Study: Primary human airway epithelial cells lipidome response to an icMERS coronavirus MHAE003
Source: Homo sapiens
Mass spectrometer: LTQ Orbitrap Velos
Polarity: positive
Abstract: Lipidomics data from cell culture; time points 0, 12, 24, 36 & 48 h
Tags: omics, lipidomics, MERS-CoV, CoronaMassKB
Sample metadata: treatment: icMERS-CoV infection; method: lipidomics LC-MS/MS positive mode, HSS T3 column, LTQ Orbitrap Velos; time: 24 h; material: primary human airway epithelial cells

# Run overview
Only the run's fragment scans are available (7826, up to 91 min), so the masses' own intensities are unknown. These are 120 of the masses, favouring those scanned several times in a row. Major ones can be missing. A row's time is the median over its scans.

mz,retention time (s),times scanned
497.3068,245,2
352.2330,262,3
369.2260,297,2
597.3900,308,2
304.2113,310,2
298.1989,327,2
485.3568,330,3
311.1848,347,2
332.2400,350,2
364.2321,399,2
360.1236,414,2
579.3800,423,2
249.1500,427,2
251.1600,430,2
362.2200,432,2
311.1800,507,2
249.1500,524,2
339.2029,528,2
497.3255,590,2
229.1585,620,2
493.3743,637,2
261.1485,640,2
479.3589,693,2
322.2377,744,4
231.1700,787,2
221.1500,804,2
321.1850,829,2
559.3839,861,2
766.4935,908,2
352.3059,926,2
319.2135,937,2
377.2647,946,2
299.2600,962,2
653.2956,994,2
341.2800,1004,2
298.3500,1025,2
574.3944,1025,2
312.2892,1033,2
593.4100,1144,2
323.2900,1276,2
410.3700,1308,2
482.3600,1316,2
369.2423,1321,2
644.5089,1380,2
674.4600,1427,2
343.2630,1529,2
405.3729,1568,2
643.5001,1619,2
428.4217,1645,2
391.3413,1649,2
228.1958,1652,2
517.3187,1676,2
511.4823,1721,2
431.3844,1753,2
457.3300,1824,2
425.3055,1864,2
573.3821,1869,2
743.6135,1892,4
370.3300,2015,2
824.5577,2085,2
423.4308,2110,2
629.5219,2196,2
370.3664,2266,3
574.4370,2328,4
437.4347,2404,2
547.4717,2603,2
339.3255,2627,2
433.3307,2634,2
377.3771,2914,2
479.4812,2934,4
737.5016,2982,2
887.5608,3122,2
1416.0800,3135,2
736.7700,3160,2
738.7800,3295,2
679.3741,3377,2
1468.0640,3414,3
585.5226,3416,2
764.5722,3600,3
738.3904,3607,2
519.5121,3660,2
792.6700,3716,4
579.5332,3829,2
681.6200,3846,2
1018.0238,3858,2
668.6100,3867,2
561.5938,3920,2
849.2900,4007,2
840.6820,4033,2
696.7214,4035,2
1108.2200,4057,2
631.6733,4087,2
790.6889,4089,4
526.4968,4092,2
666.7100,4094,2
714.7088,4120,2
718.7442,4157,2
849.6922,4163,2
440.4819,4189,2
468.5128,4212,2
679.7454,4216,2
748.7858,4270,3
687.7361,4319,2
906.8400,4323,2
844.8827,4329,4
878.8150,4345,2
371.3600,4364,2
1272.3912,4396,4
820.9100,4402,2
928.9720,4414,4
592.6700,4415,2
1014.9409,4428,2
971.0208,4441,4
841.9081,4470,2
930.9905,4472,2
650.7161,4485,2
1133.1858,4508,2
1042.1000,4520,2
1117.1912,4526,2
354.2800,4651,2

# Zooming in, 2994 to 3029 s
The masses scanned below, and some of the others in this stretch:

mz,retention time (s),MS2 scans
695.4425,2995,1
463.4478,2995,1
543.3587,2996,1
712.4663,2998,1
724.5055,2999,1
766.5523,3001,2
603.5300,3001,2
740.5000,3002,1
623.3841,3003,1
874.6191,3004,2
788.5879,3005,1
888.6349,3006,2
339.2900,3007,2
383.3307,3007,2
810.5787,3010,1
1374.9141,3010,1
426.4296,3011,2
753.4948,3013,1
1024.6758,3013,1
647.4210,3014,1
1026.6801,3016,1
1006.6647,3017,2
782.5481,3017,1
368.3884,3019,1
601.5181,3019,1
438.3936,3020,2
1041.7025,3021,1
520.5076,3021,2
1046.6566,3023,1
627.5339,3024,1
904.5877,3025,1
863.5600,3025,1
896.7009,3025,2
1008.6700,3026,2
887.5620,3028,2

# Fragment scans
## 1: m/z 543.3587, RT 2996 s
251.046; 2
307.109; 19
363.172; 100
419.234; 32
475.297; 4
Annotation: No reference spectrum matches. Ranked ion formulas (unconfirmed): C33H52O4P+ 0.29.

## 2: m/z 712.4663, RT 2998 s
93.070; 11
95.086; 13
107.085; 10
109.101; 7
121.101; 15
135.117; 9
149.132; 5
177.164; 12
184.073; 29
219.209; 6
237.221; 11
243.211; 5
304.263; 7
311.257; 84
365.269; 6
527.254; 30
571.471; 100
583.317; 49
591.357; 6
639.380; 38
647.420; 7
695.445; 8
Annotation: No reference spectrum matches. No formula scored well. Small ions: 135.117 C10H15+, 121.101 C9H13+, 109.101 C8H13+, 107.085 C8H11+, 95.086 C7H11+, 93.070 C7H9+.

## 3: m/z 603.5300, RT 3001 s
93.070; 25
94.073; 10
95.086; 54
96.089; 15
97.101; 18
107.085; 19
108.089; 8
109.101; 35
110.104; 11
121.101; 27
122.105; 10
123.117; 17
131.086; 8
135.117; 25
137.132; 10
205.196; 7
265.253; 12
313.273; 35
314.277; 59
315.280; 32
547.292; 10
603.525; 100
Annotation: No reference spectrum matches. No formula scored well. Small ions: 137.132 C10H17+, 135.117 C10H15+, 131.086 C10H11+, 123.117 C9H15+, 121.101 C9H13+, 109.101 C8H13+, 107.085 C8H11+, 97.101 C7H13+, 95.086 C7H11+, 93.070 C7H9+.

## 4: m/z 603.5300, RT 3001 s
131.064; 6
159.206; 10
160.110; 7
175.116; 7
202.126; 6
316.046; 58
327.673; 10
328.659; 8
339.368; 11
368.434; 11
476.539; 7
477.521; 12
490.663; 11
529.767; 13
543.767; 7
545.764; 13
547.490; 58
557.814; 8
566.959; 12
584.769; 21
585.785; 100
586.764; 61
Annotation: Likely inorganic or metal-containing ion.

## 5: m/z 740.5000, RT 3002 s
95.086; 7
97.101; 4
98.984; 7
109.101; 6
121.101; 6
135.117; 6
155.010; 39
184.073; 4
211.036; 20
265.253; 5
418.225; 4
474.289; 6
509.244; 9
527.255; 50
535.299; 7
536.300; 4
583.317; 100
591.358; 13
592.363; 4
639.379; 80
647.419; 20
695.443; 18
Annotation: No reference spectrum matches. No formula scored well. Precursor loses C2H7N to 695.443. Small ions: 135.117 C10H15+, 121.101 C9H13+, 109.101 C8H13+, 95.086 C7H11+.

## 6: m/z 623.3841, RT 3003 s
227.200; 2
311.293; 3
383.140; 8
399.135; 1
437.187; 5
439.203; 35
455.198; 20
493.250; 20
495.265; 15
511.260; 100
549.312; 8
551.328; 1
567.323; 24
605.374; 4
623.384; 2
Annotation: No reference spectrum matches. Ranked ion formulas (unconfirmed): C38H56O5P+ 0.35; C28H55N4O11+ 0.08. Precursor loses C4H8 to 567.323.

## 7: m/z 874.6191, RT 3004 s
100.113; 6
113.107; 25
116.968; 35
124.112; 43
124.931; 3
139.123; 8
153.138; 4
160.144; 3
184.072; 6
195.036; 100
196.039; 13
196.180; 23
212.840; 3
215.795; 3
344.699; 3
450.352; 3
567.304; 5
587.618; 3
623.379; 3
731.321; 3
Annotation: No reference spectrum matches. No formula scored well. Small ions: 139.123 C8H15N2+, 124.112 C8H14N+, 113.107 C6H13N2+, 100.113 C6H14N+.

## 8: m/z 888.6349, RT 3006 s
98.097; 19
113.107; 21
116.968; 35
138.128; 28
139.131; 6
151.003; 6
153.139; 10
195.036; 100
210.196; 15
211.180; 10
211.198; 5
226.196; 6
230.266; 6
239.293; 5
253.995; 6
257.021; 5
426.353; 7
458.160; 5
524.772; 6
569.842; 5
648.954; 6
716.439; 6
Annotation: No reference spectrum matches. No formula scored well. Small ions: 153.139 C9H17N2+, 138.128 C9H16N+, 113.107 C6H13N2+, 98.097 C6H12N+.

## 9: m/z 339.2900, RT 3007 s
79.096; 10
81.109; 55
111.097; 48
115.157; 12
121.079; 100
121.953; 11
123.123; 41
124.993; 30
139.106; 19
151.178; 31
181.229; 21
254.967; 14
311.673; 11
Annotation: Ion formula C21H39O3+; adduct and structure open. This scan alone may not settle the call. Some main peaks are unassigned, so the spectrum may be mixed.

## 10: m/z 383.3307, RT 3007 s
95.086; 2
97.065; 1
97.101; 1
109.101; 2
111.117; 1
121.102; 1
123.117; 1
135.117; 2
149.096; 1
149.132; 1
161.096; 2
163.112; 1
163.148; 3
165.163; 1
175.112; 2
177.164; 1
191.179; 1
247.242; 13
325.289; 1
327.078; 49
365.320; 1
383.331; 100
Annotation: Best ion formula, uncertain: C27H43O+. The call may need more than this one scan.

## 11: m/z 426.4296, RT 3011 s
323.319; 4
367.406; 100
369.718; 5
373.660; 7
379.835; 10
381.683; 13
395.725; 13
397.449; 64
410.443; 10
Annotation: Ion formula C27H56NO2+; adduct and structure open. This scan alone may not settle the call. Some main peaks are unassigned, so the spectrum may be mixed.

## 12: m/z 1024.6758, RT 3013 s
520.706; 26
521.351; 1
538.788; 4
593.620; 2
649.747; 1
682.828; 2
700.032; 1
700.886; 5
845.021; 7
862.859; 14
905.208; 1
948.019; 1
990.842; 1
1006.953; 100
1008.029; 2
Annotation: Best ion formula, uncertain: C52H98NO18+. Another ion of the same compound would help confirm this. Some main peaks are unassigned, so the spectrum may be mixed.

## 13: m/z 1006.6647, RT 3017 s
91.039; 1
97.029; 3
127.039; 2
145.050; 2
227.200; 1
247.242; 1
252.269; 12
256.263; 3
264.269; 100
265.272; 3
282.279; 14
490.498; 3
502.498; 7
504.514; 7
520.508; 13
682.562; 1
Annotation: Ion C52H96NO17+, likely [M+H-H2O]+ of C52H97NO18; structure open. Likely class: Sphingolipids.
Fragment ions: 252.269 = C17H34N+ | 264.269 = C18H34N+ | 282.279 = C18H36NO+ | 502.498 = C34H64NO+ | 504.514 = C34H66NO+
Possible structures for C52H97NO18 [M+H-H2O]+ (probability): CCCCCCCCCCCCCC=CC(O)C(COC1OC(CO)C(OC2OC(CO)C(OC3OC(CO)C(O)C(O)C3O)C(O)C2O)C(O)C1O)NC(=O)CCCCCCCCCCCCCCC: 0.24 | iGb3Cer d18:1/16:0, CCCCCCCCCCCCCC=CC(O)C(COC1OC(CO)C(OC2OC(CO)C(O)C(OC3OC(CO)C(O)C(O)C3O)C2O)C(O)C1O)NC(=O)CCCCCCCCCCCCCCC: 0.06 | CCCCCCCCCCCCCC=CC(O)C(COC1OC(COC2OC(COC3OC(CO)C(O)C(O)C3O)C(O)C(O)C2O)C(O)C(O)C1O)NC(=O)CCCCCCCCCCCCCCC: 0.04 | other: 0.66

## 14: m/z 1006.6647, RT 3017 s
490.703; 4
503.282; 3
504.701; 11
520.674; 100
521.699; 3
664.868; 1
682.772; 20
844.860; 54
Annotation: Ion formula C52H96NO17+; adduct and structure open. This scan alone may not settle the call. Some main peaks are unassigned, so the spectrum may be mixed.

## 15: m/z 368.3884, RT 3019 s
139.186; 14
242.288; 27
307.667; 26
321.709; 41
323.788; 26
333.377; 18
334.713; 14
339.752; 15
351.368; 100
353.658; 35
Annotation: Best ion formula, uncertain: C24H50NO+. Some main peaks are unassigned, so the spectrum may be mixed.

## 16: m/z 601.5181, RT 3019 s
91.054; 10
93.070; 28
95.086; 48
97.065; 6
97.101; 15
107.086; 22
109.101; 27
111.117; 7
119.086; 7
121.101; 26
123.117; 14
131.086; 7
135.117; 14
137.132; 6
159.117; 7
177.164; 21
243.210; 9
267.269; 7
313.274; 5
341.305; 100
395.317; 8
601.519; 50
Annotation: Best ion formula, uncertain: C39H69O4+.
Fragment ions: 91.054 = C7H7+ | 93.070 = C7H9+ | 95.086 = C7H11+ | 97.065 = C6H9O+ | 97.101 = C7H13+ | 107.086 = C8H11+ | 109.101 = C8H13+ | 111.117 = C8H15+ | 119.086 = C9H11+ | 121.101 = C9H13+ | 123.117 = C9H15+ | 131.086 = C10H11+ | 135.117 = C10H15+ | 137.132 = C10H17+ | 159.117 = C12H15+ | 177.164 = C13H21+ | 243.210 = C18H27+ | 267.269 = C18H35O+ | 313.274 = C19H37O3+ | 341.305 = C21H41O3+ | 395.317 = C24H43O4+ | 601.519 = C39H69O4+ precursor

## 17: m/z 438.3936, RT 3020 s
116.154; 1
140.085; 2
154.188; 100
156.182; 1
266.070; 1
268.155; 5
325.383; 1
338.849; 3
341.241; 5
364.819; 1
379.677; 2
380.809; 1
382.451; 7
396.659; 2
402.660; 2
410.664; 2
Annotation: Ion formula C27H52NO3+; adduct and structure open. This scan alone may not settle the call. Some main peaks are unassigned, so the spectrum may be mixed.

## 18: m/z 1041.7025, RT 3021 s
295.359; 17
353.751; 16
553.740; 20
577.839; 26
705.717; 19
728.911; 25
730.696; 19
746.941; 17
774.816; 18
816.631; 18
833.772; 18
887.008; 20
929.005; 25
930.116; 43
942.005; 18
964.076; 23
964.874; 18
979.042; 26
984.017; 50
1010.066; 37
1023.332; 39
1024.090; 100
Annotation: Best ion formula, uncertain: C52H101N2O18+. Another ion of the same compound would help confirm this. Some main peaks are unassigned, so the spectrum may be mixed.

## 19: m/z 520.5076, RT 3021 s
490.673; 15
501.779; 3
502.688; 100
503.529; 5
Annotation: Best ion formula, uncertain: C34H66NO2+. Some main peaks are unassigned, so the spectrum may be mixed.

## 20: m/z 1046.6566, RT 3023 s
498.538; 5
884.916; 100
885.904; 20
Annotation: Best ion formula, uncertain: C52H97NNaO18+. This scan alone may not settle the call.

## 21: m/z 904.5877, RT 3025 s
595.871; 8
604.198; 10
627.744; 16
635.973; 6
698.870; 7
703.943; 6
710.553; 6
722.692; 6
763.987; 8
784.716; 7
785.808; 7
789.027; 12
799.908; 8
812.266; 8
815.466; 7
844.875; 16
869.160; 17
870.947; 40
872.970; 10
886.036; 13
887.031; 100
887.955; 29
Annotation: Best ion formula, uncertain: C47H87NO13P+. Another ion of the same compound would help confirm this. Some main peaks are unassigned, so the spectrum may be mixed.

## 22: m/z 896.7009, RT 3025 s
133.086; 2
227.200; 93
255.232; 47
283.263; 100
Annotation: [M+NH4]+ of C48H94O13; a weak lead is CCCCCCCCCCCCCCCC(=O)OCCOCCOCCOCCOCCOCCOCCOCCOCCOCCOC(=O)CCCCCCCCCCC or something close to it.
Fragment ions: 227.200 = C14H27O2+ | 255.232 = C16H31O2+ | 283.263 = C18H35O2+

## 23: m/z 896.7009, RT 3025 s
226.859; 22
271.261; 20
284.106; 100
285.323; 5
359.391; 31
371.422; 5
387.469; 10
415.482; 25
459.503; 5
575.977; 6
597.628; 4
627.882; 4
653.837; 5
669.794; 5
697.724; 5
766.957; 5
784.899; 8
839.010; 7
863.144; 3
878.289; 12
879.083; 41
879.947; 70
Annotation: Best ion formula, uncertain: C48H98NO13+. This scan alone may not settle the call. Some main peaks are unassigned, so the spectrum may be mixed.

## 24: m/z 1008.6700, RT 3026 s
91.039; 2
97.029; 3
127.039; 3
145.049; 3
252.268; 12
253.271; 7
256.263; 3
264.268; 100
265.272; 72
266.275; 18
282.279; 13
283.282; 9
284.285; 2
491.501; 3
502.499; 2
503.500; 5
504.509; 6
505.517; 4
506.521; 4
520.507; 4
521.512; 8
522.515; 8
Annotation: Ion C52H96NO17+, likely [M+H-H2O]+ of C52H97NO18; structure open. What was isolated is the M+2 isotope of that ion.

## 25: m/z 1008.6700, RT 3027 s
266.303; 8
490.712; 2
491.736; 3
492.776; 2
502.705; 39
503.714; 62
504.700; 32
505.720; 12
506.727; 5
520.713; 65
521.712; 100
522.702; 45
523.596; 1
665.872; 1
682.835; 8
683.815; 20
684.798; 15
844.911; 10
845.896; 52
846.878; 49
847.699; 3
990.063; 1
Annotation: Best ion formula, uncertain: C52H96NO17+. What was isolated is the M+2 isotope of that ion.

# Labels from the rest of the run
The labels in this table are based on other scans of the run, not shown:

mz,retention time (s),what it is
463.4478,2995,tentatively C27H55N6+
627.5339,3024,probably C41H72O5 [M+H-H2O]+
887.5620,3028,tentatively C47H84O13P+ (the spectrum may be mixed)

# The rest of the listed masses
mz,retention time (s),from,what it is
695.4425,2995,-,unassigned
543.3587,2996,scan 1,unassigned
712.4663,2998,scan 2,unassigned
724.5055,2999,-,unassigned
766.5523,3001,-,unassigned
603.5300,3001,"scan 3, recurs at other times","unassigned (perhaps background, or a peak's tail)"
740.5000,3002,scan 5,unassigned
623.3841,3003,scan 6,unassigned
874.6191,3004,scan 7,unassigned
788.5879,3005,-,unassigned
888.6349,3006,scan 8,unassigned
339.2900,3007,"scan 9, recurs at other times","probably C21H39O3+ (the spectrum may be mixed) (perhaps background, or a peak's tail)"
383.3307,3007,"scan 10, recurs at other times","tentatively C27H43O+ (perhaps background, or a peak's tail)"
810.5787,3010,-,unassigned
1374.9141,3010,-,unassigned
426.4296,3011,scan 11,probably C27H56NO2+ (the spectrum may be mixed)
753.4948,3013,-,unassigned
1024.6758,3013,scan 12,tentatively C52H98NO18+ (the spectrum may be mixed)
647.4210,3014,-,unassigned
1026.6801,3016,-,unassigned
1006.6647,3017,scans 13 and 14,probably C52H97NO18 [M+H-H2O]+
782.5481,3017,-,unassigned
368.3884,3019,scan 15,tentatively C24H50NO+ (the spectrum may be mixed)
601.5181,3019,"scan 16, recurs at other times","tentatively C39H69O4+ (perhaps background, or a peak's tail)"
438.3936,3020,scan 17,probably C27H52NO3+ (the spectrum may be mixed)
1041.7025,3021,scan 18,tentatively C52H101N2O18+ (the spectrum may be mixed)
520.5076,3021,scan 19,tentatively C34H66NO2+ (the spectrum may be mixed)
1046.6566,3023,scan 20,tentatively C52H97NNaO18+
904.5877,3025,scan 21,tentatively C47H87NO13P+ (the spectrum may be mixed)
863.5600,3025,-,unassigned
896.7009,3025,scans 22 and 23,"tentatively CCCCCCCCCCCCCCCC(=O)OCCOCCOCCOCCOCCOCCOCCOCCOCCOCCOC(=O)CCCCCCCCCCC or an isomer, C48H94O13 [M+NH4]+, usually a lab contaminant"
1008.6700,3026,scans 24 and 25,perhaps an isotope peak of C52H96NO17+